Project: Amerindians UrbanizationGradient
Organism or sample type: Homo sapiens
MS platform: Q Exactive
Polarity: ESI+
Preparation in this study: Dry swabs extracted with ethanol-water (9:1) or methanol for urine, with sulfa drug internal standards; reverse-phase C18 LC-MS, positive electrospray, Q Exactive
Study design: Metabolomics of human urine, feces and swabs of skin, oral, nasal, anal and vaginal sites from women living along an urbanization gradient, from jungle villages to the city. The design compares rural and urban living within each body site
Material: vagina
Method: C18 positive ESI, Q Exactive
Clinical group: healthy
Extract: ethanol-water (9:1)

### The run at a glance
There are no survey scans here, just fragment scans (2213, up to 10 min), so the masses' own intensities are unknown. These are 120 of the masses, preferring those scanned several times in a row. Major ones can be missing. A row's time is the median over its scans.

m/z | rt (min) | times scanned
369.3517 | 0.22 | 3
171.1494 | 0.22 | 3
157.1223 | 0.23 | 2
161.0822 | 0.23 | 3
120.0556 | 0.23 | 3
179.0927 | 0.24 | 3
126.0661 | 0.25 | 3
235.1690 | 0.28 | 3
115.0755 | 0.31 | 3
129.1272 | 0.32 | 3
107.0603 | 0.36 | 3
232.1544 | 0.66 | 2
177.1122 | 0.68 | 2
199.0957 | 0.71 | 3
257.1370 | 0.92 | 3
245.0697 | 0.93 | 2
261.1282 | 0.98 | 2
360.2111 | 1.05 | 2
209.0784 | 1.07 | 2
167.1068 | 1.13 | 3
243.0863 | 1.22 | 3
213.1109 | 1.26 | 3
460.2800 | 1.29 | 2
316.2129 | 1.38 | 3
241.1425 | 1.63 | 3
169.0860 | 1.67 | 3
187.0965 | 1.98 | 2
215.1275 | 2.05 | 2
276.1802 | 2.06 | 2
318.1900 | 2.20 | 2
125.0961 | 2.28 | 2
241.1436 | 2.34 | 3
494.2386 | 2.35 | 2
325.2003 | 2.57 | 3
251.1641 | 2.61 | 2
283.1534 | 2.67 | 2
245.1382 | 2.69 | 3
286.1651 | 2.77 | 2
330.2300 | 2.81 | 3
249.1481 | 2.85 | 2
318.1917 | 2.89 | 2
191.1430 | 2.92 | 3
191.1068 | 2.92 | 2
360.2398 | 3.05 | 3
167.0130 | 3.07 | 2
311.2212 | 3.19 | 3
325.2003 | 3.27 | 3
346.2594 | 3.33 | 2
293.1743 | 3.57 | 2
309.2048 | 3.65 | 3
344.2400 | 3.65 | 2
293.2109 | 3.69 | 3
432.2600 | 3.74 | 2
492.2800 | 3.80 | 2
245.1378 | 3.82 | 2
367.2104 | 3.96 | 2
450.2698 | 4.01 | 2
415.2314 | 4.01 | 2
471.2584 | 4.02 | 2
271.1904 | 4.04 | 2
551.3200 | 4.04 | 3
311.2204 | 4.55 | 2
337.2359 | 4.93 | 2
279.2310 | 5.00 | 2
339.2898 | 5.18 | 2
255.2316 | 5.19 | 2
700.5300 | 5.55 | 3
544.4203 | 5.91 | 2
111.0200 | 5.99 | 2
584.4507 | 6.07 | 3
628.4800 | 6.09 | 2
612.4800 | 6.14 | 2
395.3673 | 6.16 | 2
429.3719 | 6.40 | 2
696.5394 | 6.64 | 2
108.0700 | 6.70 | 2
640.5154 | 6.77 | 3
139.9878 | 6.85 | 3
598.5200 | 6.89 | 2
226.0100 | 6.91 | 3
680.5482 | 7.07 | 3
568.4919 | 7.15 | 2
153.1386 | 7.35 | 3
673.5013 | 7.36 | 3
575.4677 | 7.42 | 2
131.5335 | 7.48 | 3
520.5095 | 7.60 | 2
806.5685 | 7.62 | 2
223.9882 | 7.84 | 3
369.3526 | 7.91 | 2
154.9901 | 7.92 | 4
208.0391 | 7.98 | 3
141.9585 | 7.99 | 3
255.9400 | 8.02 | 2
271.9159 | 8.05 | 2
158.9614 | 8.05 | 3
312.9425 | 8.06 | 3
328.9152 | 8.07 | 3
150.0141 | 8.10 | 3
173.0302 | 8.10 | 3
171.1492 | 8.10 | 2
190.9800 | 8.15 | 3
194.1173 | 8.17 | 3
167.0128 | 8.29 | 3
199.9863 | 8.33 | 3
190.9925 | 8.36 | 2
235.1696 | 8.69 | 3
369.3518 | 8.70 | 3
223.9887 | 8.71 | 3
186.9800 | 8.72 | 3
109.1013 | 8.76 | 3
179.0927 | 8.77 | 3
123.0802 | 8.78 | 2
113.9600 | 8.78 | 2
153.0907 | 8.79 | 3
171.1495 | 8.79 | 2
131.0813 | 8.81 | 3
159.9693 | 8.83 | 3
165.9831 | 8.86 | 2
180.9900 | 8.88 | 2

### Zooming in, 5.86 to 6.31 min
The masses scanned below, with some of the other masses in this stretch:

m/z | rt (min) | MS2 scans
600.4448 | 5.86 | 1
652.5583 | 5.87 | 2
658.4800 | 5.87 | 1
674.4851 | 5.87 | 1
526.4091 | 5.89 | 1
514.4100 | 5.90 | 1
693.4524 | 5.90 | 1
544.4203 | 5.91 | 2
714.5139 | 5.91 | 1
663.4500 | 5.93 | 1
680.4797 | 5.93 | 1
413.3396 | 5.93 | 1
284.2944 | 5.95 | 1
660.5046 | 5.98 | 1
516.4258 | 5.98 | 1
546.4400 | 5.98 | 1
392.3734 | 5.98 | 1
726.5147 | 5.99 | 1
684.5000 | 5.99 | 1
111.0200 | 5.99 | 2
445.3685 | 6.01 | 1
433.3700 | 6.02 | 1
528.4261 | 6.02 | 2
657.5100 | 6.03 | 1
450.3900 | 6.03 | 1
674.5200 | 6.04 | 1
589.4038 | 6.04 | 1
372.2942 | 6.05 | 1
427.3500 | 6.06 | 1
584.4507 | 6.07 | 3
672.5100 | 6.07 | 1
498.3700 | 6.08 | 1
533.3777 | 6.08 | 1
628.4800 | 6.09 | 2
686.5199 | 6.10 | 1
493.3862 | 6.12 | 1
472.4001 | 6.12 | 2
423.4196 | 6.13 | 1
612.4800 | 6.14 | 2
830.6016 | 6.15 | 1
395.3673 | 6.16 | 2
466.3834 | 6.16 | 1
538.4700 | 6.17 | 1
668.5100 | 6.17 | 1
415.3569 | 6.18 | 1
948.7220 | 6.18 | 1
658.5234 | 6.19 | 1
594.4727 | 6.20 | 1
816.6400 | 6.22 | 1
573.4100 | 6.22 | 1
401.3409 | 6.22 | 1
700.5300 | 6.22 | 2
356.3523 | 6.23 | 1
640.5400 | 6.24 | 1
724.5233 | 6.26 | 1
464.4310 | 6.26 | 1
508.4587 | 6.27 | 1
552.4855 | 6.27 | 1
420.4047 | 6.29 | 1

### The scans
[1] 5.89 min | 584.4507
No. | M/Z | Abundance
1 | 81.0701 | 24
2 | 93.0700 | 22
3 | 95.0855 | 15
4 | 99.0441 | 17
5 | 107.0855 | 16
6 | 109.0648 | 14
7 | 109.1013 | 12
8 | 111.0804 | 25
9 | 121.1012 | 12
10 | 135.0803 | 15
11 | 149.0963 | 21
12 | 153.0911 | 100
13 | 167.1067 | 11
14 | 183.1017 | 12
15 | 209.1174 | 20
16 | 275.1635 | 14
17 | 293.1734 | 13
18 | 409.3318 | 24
Ion C33H62NO7+, likely [M+NH4]+ of C33H58O7; structure open.
Peak assignments: m/z 81.0701 C6H9+; m/z 93.0700 C7H9+; m/z 95.0855 C7H11+; m/z 99.0441 C5H7O2+; m/z 107.0855 C8H11+; m/z 109.0648 C7H9O+; m/z 109.1013 C8H13+; m/z 111.0804 C7H11O+; m/z 153.0911 C9H13O2+; m/z 167.1067 C10H15O2+; m/z 183.1017 C10H15O3+; m/z 209.1174 C12H17O3+; m/z 275.1635 C17H23O3+; m/z 293.1734 C17H25O4+; m/z 409.3318 C25H45O4+ (C8H17NO3 lost)

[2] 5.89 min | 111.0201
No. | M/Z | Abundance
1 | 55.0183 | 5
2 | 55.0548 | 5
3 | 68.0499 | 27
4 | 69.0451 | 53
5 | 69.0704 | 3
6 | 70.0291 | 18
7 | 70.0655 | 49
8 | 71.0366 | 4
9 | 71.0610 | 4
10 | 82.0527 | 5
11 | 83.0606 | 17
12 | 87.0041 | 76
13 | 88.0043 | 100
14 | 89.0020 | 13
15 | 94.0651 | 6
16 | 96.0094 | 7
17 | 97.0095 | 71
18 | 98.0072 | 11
Not annotated.

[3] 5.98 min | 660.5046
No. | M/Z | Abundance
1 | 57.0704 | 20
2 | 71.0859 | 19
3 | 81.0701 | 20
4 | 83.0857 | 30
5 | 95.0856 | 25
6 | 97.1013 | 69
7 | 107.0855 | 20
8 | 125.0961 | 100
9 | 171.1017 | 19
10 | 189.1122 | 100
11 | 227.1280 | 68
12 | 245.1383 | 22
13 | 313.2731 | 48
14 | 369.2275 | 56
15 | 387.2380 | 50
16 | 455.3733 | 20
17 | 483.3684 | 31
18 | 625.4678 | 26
Tentative composition C36H70NO9+.
Peak assignments: m/z 57.0704 C4H9+; m/z 71.0859 C5H11+; m/z 81.0701 C6H9+; m/z 83.0857 C6H11+; m/z 95.0856 C7H11+; m/z 97.1013 C7H13+; m/z 107.0855 C8H11+; m/z 171.1017 C9H15O3+; m/z 189.1122 C9H17O4+; m/z 227.1280 C12H19O4+; m/z 245.1383 C12H21O5+; m/z 313.2731 C19H37O3+; m/z 387.2380 C20H35O7+; m/z 455.3733 C27H51O5+; m/z 483.3684 C28H51O6+ (C8H19NO3 lost); m/z 625.4678 C36H65O8+ (H2O + NH3 lost)

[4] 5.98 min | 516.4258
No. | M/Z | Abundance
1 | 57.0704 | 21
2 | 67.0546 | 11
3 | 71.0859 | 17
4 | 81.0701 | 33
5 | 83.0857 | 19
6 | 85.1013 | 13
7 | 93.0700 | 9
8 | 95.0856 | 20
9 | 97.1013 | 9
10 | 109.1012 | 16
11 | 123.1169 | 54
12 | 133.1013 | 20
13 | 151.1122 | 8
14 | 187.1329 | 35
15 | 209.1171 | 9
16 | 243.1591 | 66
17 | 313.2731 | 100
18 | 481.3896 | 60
Tentative composition C29H58NO6+.
Peak assignments: m/z 57.0704 C4H9+; m/z 67.0546 C5H7+; m/z 71.0859 C5H11+; m/z 81.0701 C6H9+; m/z 83.0857 C6H11+; m/z 85.1013 C6H13+; m/z 93.0700 C7H9+; m/z 95.0856 C7H11+; m/z 97.1013 C7H13+; m/z 109.1012 C8H13+; m/z 123.1169 C9H15+; m/z 151.1122 C10H15O+; m/z 187.1329 C10H19O3+; m/z 209.1171 C12H17O3+; m/z 243.1591 C13H23O4+; m/z 313.2731 C19H37O3+; m/z 481.3896 C29H53O5+ (H2O + NH3 lost)

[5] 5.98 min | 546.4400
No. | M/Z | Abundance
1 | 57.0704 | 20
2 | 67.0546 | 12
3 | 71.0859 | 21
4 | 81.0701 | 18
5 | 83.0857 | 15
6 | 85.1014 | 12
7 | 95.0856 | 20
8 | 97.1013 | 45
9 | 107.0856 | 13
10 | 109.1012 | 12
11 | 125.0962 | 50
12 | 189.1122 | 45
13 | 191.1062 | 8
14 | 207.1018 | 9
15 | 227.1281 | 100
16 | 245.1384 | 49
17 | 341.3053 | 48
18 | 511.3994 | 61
Ion C30H60NO7+, likely [M+NH4]+ of C30H56O7; structure open.
Peak assignments: m/z 57.0704 C4H9+; m/z 67.0546 C5H7+; m/z 71.0859 C5H11+; m/z 81.0701 C6H9+; m/z 83.0857 C6H11+; m/z 85.1014 C6H13+; m/z 95.0856 C7H11+; m/z 97.1013 C7H13+; m/z 107.0856 C8H11+; m/z 109.1012 C8H13+; m/z 189.1122 C9H17O4+; m/z 191.1062 C12H15O2+; m/z 207.1018 C12H15O3+; m/z 227.1281 C12H19O4+; m/z 245.1384 C12H21O5+; m/z 341.3053 C21H41O3+; m/z 511.3994 C30H55O6+ (H2O + NH3 lost)

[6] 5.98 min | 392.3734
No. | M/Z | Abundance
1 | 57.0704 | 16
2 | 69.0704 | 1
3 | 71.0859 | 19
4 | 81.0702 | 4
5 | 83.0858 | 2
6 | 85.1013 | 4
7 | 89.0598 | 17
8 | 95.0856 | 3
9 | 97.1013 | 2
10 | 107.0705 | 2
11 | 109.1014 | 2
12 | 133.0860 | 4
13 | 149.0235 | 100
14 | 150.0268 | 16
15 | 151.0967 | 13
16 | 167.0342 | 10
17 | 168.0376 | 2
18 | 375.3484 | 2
The ion is C22H50NO4+.

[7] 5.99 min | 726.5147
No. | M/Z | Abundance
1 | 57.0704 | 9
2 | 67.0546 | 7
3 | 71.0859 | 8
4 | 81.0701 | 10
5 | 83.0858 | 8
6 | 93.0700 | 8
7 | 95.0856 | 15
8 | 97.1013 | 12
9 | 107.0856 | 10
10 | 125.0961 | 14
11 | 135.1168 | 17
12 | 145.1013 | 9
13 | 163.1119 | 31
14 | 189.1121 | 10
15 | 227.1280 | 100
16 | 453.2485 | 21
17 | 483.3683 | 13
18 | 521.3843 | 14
Ion C40H72NO10+, likely [M+NH4]+ of C40H68O10; structure open.
Peak assignments: m/z 57.0704 C4H9+; m/z 67.0546 C5H7+; m/z 71.0859 C5H11+; m/z 81.0701 C6H9+; m/z 83.0858 C6H11+; m/z 93.0700 C7H9+; m/z 95.0856 C7H11+; m/z 97.1013 C7H13+; m/z 107.0856 C8H11+; m/z 135.1168 C10H15+; m/z 145.1013 C11H13+; m/z 163.1119 C11H15O+; m/z 189.1121 C9H17O4+; m/z 227.1280 C12H19O4+; m/z 453.2485 C24H37O8+; m/z 483.3683 C28H51O6+; m/z 521.3843 C31H53O6+

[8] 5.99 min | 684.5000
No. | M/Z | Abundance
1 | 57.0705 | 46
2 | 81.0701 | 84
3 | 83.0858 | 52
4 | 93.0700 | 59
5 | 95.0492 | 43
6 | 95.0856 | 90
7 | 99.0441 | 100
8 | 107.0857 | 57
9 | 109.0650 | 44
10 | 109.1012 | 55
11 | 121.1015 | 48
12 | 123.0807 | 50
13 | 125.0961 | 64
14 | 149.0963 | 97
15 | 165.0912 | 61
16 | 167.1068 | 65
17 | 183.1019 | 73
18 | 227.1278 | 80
Tentative composition C38H70NO9+. This ion alone may not settle the call.
Peak assignments: m/z 57.0705 C4H9+; m/z 81.0701 C6H9+; m/z 83.0858 C6H11+; m/z 93.0700 C7H9+; m/z 95.0492 C6H7O+; m/z 95.0856 C7H11+; m/z 99.0441 C5H7O2+; m/z 107.0857 C8H11+; m/z 109.0650 C7H9O+; m/z 109.1012 C8H13+; m/z 165.0912 C10H13O2+; m/z 167.1068 C10H15O2+; m/z 183.1019 C10H15O3+; m/z 227.1278 C12H19O4+

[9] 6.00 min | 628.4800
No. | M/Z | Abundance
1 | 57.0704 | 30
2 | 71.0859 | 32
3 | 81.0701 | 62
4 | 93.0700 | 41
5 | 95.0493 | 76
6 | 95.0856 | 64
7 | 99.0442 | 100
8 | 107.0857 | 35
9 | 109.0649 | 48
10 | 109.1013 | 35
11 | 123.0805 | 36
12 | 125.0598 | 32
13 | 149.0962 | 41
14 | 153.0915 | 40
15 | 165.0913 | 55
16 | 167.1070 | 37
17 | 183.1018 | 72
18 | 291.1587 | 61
Tentative composition C35H66NO8+.
Peak assignments: m/z 57.0704 C4H9+; m/z 71.0859 C5H11+; m/z 81.0701 C6H9+; m/z 93.0700 C7H9+; m/z 95.0493 C6H7O+; m/z 95.0856 C7H11+; m/z 99.0442 C5H7O2+; m/z 107.0857 C8H11+; m/z 109.0649 C7H9O+; m/z 109.1013 C8H13+; m/z 125.0598 C7H9O2+; m/z 153.0915 C9H13O2+; m/z 165.0913 C10H13O2+; m/z 167.1070 C10H15O2+; m/z 183.1018 C10H15O3+; m/z 291.1587 C17H23O4+

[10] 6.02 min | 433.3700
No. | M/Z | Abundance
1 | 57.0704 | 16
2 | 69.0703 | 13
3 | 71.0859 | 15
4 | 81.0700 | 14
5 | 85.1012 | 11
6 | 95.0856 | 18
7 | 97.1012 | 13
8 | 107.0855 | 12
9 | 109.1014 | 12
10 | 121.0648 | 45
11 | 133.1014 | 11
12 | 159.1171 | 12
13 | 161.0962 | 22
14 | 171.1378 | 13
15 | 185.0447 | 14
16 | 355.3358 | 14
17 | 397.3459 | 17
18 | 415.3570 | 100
Tentative composition C28H49O3+. This ion alone may not settle the call.
Peak assignments: m/z 57.0704 C4H9+; m/z 69.0703 C5H9+; m/z 71.0859 C5H11+; m/z 81.0700 C6H9+; m/z 85.1012 C6H13+; m/z 95.0856 C7H11+; m/z 97.1012 C7H13+; m/z 107.0855 C8H11+; m/z 109.1014 C8H13+; m/z 121.0648 C8H9O+; m/z 159.1171 C12H15+; m/z 161.0962 C11H13O+; m/z 171.1378 C10H19O2+; m/z 355.3358 C26H43+ (C2H6O3 lost); m/z 397.3459 C28H45O+ (2 H2O lost); m/z 415.3570 C28H47O2+ (H2O lost)

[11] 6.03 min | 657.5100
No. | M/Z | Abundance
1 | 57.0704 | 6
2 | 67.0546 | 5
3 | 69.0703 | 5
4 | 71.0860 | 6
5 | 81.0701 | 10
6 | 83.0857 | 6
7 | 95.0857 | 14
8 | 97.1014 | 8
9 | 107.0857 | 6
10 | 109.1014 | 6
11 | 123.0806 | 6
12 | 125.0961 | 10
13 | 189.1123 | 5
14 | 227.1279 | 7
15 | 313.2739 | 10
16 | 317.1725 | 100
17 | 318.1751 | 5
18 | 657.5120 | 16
Fragments with one fitting formula: 109.1014 C8H13+, 107.0857 C8H11+, 97.1014 C7H13+, 95.0857 C7H11+, 83.0857 C6H11+, 81.0701 C6H9+, 71.0860 C5H11+, 67.0546 C5H7+, 57.0704 C4H9+.

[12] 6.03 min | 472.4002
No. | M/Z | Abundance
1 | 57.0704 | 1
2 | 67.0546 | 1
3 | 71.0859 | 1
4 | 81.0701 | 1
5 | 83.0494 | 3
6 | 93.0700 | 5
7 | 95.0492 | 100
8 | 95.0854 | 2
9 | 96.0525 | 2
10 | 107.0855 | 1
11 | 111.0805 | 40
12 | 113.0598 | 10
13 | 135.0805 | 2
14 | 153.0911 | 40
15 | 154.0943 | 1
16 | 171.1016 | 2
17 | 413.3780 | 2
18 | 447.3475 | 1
Ion C27H54NO5+, likely [M+NH4]+ of C27H50O5; structure open. A better scan would help confirm this.
Peak assignments: m/z 93.0700 C7H9+; m/z 95.0492 C6H7O+; m/z 111.0805 C7H11O+; m/z 113.0598 C6H9O2+; m/z 153.0911 C9H13O2+

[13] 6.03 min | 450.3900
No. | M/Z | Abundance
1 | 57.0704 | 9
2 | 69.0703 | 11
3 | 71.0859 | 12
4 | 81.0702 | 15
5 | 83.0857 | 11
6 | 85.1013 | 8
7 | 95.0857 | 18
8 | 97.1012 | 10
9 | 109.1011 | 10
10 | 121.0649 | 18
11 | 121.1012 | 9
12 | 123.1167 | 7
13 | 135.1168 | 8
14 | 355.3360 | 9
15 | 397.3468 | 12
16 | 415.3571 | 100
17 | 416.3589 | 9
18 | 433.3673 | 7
Fragments with one fitting formula: 135.1168 C10H15+, 123.1167 C9H15+, 109.1011 C8H13+, 97.1012 C7H13+, 95.0857 C7H11+, 85.1013 C6H13+, 83.0857 C6H11+, 81.0702 C6H9+, 71.0859 C5H11+, 69.0703 C5H9+, 57.0704 C4H9+.

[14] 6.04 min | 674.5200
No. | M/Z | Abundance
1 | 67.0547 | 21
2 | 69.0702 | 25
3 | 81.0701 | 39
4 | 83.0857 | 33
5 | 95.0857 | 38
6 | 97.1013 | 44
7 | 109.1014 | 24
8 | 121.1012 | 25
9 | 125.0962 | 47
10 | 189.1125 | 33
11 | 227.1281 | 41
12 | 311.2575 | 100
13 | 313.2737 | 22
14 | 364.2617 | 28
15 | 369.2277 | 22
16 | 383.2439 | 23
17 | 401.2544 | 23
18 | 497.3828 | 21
Tentative composition C37H72NO9+. A better scan would help confirm this.
Peak assignments: m/z 67.0547 C5H7+; m/z 69.0702 C5H9+; m/z 81.0701 C6H9+; m/z 83.0857 C6H11+; m/z 95.0857 C7H11+; m/z 97.1013 C7H13+; m/z 109.1014 C8H13+; m/z 189.1125 C9H17O4+; m/z 227.1281 C12H19O4+; m/z 311.2575 C19H35O3+; m/z 313.2737 C19H37O3+; m/z 364.2617 C25H34NO+; m/z 369.2277 C20H33O6+; m/z 401.2544 C21H37O7+; m/z 497.3828 C29H53O6+ (C8H19NO3 lost)

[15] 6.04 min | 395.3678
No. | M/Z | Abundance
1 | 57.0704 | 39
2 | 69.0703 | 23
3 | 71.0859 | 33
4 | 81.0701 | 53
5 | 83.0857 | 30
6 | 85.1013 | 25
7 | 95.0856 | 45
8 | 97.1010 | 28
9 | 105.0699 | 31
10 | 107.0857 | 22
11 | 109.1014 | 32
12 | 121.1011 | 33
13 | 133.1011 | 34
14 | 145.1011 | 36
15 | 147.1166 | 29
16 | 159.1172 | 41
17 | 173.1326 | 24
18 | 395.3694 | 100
Ion C29H47+, likely [M+H-2H2O]+ of C29H50O2; structure open.
Peak assignments: m/z 57.0704 C4H9+; m/z 69.0703 C5H9+; m/z 71.0859 C5H11+; m/z 81.0701 C6H9+; m/z 83.0857 C6H11+; m/z 85.1013 C6H13+; m/z 95.0856 C7H11+; m/z 97.1010 C7H13+; m/z 105.0699 C8H9+; m/z 107.0857 C8H11+; m/z 109.1014 C8H13+; m/z 145.1011 C11H13+; m/z 147.1166 C11H15+; m/z 159.1172 C12H15+; m/z 173.1326 C13H17+; m/z 395.3694 C29H47+ precursor

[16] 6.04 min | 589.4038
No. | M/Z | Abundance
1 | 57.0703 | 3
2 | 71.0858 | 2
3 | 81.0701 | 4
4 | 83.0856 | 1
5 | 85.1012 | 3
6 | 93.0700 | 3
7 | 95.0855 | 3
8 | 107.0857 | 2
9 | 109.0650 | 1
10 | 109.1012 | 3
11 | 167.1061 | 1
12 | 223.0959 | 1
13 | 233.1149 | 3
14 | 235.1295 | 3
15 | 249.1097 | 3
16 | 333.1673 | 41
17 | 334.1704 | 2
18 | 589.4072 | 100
Elutes with scan 1, and the two masses fit one molecule, C33H58O7, as [M+NH4]+ there and [M+Na]+ here. So this ion is probably C33H58NaO7+.
Peak assignments: m/z 57.0703 C4H9+; m/z 71.0858 C5H11+; m/z 81.0701 C6H9+; m/z 85.1012 C6H13+; m/z 93.0700 C7H9+; m/z 95.0855 C7H11+; m/z 107.0857 C8H11+; m/z 109.1012 C8H13+; m/z 233.1149 C12H18NaO3+; m/z 235.1295 C12H20NaO3+; m/z 249.1097 C12H18NaO4+; m/z 333.1673 C17H26NaO5+; m/z 589.4072 C33H58NaO7+ precursor

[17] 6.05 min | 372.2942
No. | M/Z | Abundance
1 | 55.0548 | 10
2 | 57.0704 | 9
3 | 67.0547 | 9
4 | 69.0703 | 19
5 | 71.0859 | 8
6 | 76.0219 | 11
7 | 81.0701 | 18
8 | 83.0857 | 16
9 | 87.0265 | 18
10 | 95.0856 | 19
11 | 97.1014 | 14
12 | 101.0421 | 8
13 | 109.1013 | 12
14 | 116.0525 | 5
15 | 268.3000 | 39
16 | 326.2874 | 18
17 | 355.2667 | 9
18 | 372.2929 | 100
Ion C21H42NO2S+, likely [M+H]+ of C21H41NO2S; structure open.
Ranked candidates for C21H41NO2S [M+H]+: 0.20 CCCCCCCCCCCCCCCCCC1NC(C(=O)O)CS1 (in silico); 0.80 something else
Peak assignments: m/z 55.0548 C4H7+; m/z 57.0704 C4H9+; m/z 67.0547 C5H7+; m/z 69.0703 C5H9+; m/z 71.0859 C5H11+; m/z 76.0219 C2H6NS+; m/z 81.0701 C6H9+; m/z 83.0857 C6H11+; m/z 87.0265 C4H7S+; m/z 95.0856 C7H11+; m/z 97.1014 C7H13+; m/z 101.0421 C5H9S+; m/z 109.1013 C8H13+; m/z 116.0525 C5H10NS+; m/z 268.3000 C18H38N+ (C3H4O2S lost); m/z 326.2874 C20H40NS+ (CH2O2 lost); m/z 355.2667 C21H39O2S+ (NH3 lost); m/z 372.2929 C21H42NO2S+ precursor

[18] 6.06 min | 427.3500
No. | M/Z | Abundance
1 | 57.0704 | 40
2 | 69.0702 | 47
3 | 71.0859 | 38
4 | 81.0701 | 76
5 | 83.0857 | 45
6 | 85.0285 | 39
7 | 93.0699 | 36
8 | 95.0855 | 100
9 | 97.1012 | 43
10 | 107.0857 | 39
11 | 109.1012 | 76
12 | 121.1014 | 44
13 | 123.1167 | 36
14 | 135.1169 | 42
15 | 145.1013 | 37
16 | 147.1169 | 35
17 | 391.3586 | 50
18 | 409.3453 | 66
Formula candidates: C24H47N2O4+ 0.61. The first would be C24H46N2O4 as [M+H]+. Assuming C24H47N2O4+: assigned product ions: 409.3453 C24H45N2O3+, 147.1169 C11H15+, 145.1013 C11H13+, 135.1169 C10H15+, 123.1167 C9H15+, 109.1012 C8H13+, 107.0857 C8H11+, 97.1012 C7H13+, 95.0855 C7H11+, 93.0699 C7H9+, 85.0285 C4H5O2+, 83.0857 C6H11+, 81.0701 C6H9+, 71.0859 C5H11+, 69.0702 C5H9+, 57.0704 C4H9+.

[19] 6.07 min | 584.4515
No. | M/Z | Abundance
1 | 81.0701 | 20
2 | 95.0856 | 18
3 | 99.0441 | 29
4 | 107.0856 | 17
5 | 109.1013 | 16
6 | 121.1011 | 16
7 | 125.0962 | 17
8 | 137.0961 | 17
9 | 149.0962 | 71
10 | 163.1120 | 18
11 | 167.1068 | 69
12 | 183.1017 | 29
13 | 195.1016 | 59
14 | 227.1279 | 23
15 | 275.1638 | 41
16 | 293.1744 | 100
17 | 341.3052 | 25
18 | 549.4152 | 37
Tentative composition C33H62NO7+.
Peak assignments: m/z 81.0701 C6H9+; m/z 95.0856 C7H11+; m/z 99.0441 C5H7O2+; m/z 107.0856 C8H11+; m/z 109.1013 C8H13+; m/z 137.0961 C9H13O+; m/z 163.1120 C11H15O+; m/z 167.1068 C10H15O2+; m/z 183.1017 C10H15O3+; m/z 195.1016 C11H15O3+; m/z 227.1279 C12H19O4+; m/z 275.1638 C17H23O3+; m/z 293.1744 C17H25O4+; m/z 341.3052 C21H41O3+; m/z 549.4152 C33H57O6+ (H2O + NH3 lost)

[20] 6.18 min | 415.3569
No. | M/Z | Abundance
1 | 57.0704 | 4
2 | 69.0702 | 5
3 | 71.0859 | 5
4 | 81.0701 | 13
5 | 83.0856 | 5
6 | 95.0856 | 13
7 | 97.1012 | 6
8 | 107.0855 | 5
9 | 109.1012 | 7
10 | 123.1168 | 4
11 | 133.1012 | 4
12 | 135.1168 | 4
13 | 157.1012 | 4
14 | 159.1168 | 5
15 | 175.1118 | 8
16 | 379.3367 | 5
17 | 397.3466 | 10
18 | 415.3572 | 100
Level 3: related to the [M+H-H2O]+ ion of cholestan-6-oxo-3,5-diol (LMST01010126), CC(C)CCCC(C)C1CCC2C3CC(=O)C4(O)CC(O)CCC4(C)C3CCC12C, with +CH2 (+14.0157 Da). That gives C28H47O2+. Suggests one more CH2 (methylated form or homolog). The formula is firmer than the structure.
Peak assignments: m/z 57.0704 C4H9+; m/z 69.0702 C5H9+; m/z 71.0859 C5H11+; m/z 81.0701 C6H9+; m/z 83.0856 C6H11+; m/z 95.0856 C7H11+; m/z 97.1012 C7H13+; m/z 107.0855 C8H11+; m/z 109.1012 C8H13+; m/z 123.1168 C9H15+; m/z 135.1168 C10H15+; m/z 157.1012 C12H13+; m/z 159.1168 C12H15+; m/z 175.1118 C12H15O+; m/z 379.3367 C28H43+ (2 H2O lost); m/z 397.3466 C28H45O+ (H2O lost); m/z 415.3572 C28H47O2+ precursor

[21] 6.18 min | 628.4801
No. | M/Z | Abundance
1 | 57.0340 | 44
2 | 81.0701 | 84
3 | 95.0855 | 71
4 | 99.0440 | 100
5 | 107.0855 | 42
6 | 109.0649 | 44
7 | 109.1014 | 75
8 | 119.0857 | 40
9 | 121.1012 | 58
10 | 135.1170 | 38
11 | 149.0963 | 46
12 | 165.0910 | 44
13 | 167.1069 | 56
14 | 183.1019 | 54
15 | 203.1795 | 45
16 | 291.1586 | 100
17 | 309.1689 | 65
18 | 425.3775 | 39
Tentative composition C35H66NO8+.
Peak assignments: m/z 57.0340 C3H5O+; m/z 81.0701 C6H9+; m/z 95.0855 C7H11+; m/z 99.0440 C5H7O2+; m/z 107.0855 C8H11+; m/z 109.0649 C7H9O+; m/z 109.1014 C8H13+; m/z 119.0857 C9H11+; m/z 135.1170 C10H15+; m/z 165.0910 C10H13O2+; m/z 167.1069 C10H15O2+; m/z 183.1019 C10H15O3+; m/z 203.1795 C15H23+; m/z 291.1586 C17H23O4+; m/z 309.1689 C17H25O5+

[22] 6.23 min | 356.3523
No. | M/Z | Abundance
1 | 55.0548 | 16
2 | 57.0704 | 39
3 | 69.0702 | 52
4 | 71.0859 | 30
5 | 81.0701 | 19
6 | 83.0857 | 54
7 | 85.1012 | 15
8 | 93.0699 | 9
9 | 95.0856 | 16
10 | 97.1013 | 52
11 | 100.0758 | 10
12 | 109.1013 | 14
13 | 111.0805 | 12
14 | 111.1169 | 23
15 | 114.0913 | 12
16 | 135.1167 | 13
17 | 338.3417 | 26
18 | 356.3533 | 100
The ion is C22H46NO2+.
Peak assignments: m/z 55.0548 C4H7+; m/z 57.0704 C4H9+; m/z 69.0702 C5H9+; m/z 71.0859 C5H11+; m/z 81.0701 C6H9+; m/z 83.0857 C6H11+; m/z 85.1012 C6H13+; m/z 93.0699 C7H9+; m/z 95.0856 C7H11+; m/z 97.1013 C7H13+; m/z 100.0758 C5H10NO+; m/z 109.1013 C8H13+; m/z 111.0805 C7H11O+; m/z 111.1169 C8H15+; m/z 114.0913 C6H12NO+; m/z 135.1167 C10H15+; m/z 338.3417 C22H44NO+ (H2O lost); m/z 356.3533 C22H46NO2+ precursor

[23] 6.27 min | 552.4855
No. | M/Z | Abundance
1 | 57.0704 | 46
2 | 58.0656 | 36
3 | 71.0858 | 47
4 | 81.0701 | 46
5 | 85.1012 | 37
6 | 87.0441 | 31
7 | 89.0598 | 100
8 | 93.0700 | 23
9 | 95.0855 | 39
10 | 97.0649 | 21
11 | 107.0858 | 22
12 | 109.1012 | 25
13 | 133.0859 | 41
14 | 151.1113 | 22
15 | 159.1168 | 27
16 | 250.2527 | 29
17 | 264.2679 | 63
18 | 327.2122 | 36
The ion is C30H66NO7+. A better scan would help confirm this.
Peak assignments: m/z 57.0704 C4H9+; m/z 71.0858 C5H11+; m/z 81.0701 C6H9+; m/z 85.1012 C6H13+; m/z 87.0441 C4H7O2+; m/z 93.0700 C7H9+; m/z 95.0855 C7H11+; m/z 97.0649 C6H9O+; m/z 107.0858 C8H11+; m/z 109.1012 C8H13+; m/z 151.1113 C10H15O+; m/z 159.1168 C12H15+; m/z 250.2527 C17H32N+; m/z 264.2679 C18H34N+

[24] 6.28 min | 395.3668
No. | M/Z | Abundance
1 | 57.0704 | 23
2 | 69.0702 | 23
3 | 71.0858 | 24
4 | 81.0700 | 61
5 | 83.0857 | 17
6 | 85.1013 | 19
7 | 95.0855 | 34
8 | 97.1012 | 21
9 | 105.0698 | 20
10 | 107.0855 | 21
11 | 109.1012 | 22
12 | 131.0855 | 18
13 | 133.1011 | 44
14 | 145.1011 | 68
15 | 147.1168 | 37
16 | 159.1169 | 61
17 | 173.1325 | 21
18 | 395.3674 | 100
Ion C29H47+, likely [M+H-2H2O]+ of C29H50O2; structure open.
Peak assignments: m/z 57.0704 C4H9+; m/z 69.0702 C5H9+; m/z 71.0858 C5H11+; m/z 81.0700 C6H9+; m/z 83.0857 C6H11+; m/z 85.1013 C6H13+; m/z 95.0855 C7H11+; m/z 97.1012 C7H13+; m/z 105.0698 C8H9+; m/z 107.0855 C8H11+; m/z 109.1012 C8H13+; m/z 131.0855 C10H11+; m/z 145.1011 C11H13+; m/z 147.1168 C11H15+; m/z 159.1169 C12H15+; m/z 173.1325 C13H17+; m/z 395.3674 C29H47+ precursor

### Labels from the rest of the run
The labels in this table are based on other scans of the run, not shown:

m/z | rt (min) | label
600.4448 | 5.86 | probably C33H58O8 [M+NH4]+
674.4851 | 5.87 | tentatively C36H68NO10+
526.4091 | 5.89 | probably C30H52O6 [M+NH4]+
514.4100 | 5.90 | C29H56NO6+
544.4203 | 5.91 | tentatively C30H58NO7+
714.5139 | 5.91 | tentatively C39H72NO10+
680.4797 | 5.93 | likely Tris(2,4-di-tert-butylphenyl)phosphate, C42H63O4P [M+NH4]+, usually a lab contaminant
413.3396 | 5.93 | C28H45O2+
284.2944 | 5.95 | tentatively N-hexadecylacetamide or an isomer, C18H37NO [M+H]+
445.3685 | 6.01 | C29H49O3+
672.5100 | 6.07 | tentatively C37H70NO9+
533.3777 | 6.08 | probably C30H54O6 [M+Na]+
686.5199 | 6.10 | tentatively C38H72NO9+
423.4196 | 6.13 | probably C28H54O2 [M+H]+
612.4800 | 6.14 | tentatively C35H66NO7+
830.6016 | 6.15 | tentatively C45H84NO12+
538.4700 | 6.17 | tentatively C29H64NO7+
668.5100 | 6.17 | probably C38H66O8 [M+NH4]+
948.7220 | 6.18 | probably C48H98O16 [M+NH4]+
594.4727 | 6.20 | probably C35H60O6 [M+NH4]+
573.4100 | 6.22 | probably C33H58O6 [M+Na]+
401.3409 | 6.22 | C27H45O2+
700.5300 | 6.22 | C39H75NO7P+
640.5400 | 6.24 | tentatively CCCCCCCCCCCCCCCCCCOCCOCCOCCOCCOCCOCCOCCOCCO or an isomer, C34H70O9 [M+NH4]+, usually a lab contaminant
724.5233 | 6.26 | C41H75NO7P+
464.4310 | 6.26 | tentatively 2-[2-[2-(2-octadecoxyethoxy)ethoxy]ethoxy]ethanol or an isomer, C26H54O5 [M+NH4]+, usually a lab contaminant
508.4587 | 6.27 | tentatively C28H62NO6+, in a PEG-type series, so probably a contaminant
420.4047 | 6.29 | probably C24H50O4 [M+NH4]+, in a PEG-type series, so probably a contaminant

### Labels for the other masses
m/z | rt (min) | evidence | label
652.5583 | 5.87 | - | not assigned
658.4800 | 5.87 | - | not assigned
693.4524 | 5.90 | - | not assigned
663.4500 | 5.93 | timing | probably [M+H]+ of the molecule that gives 680.4797 (likely Tris(2,4-di-tert-butylphenyl)phosphate), usually a lab contaminant
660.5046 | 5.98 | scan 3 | tentatively C36H70NO9+
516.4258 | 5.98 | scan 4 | tentatively C29H58NO6+
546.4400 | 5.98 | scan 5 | probably C30H56O7 [M+NH4]+
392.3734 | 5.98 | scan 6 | probably C22H50NO4+
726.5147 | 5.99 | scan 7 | probably C40H68O10 [M+NH4]+
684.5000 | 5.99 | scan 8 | tentatively C38H70NO9+
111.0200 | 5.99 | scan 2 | not assigned
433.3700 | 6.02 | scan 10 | tentatively C28H49O3+
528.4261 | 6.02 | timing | probably [M+NH4]+ of the molecule that gives 533.3777 (C30H54O6)
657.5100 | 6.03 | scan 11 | not assigned
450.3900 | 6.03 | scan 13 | not assigned
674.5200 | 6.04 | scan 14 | tentatively C37H72NO9+
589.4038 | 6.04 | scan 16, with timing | probably [M+Na]+ of the molecule that gives 584.4507 (C33H58O7)
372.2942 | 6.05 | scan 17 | probably C21H41NO2S [M+H]+
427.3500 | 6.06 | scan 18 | not assigned
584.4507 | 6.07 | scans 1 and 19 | probably C33H58O7 [M+NH4]+
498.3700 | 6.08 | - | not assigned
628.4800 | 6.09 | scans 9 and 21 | tentatively C35H66NO8+
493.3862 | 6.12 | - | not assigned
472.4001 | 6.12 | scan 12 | probably C27H50O5 [M+NH4]+
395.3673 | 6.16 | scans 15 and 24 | probably C29H50O2 [M+H-2H2O]+
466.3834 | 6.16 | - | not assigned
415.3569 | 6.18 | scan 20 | C28H47O2+
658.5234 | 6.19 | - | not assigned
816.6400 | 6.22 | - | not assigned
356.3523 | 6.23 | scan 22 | C22H46NO2+
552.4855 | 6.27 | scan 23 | probably C30H66NO7+, in a PEG-type series, so probably a contaminant

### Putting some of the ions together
- At 5.93 min, 2 masses probably come from one molecule, likely Tris(2,4-di-tert-butylphenyl)phosphate (C42H63O4P), usually a lab contaminant: 680.4797 [M+NH4]+ and 663.4500 [M+H]+.
- At 6.07 min, 2 masses probably come from one molecule, C33H58O7: 584.4507 [M+NH4]+ and 589.4038 [M+Na]+.
- At 6.08 min, 2 masses probably come from one molecule, C30H54O6: 533.3777 [M+Na]+ and 528.4261 [M+NH4]+.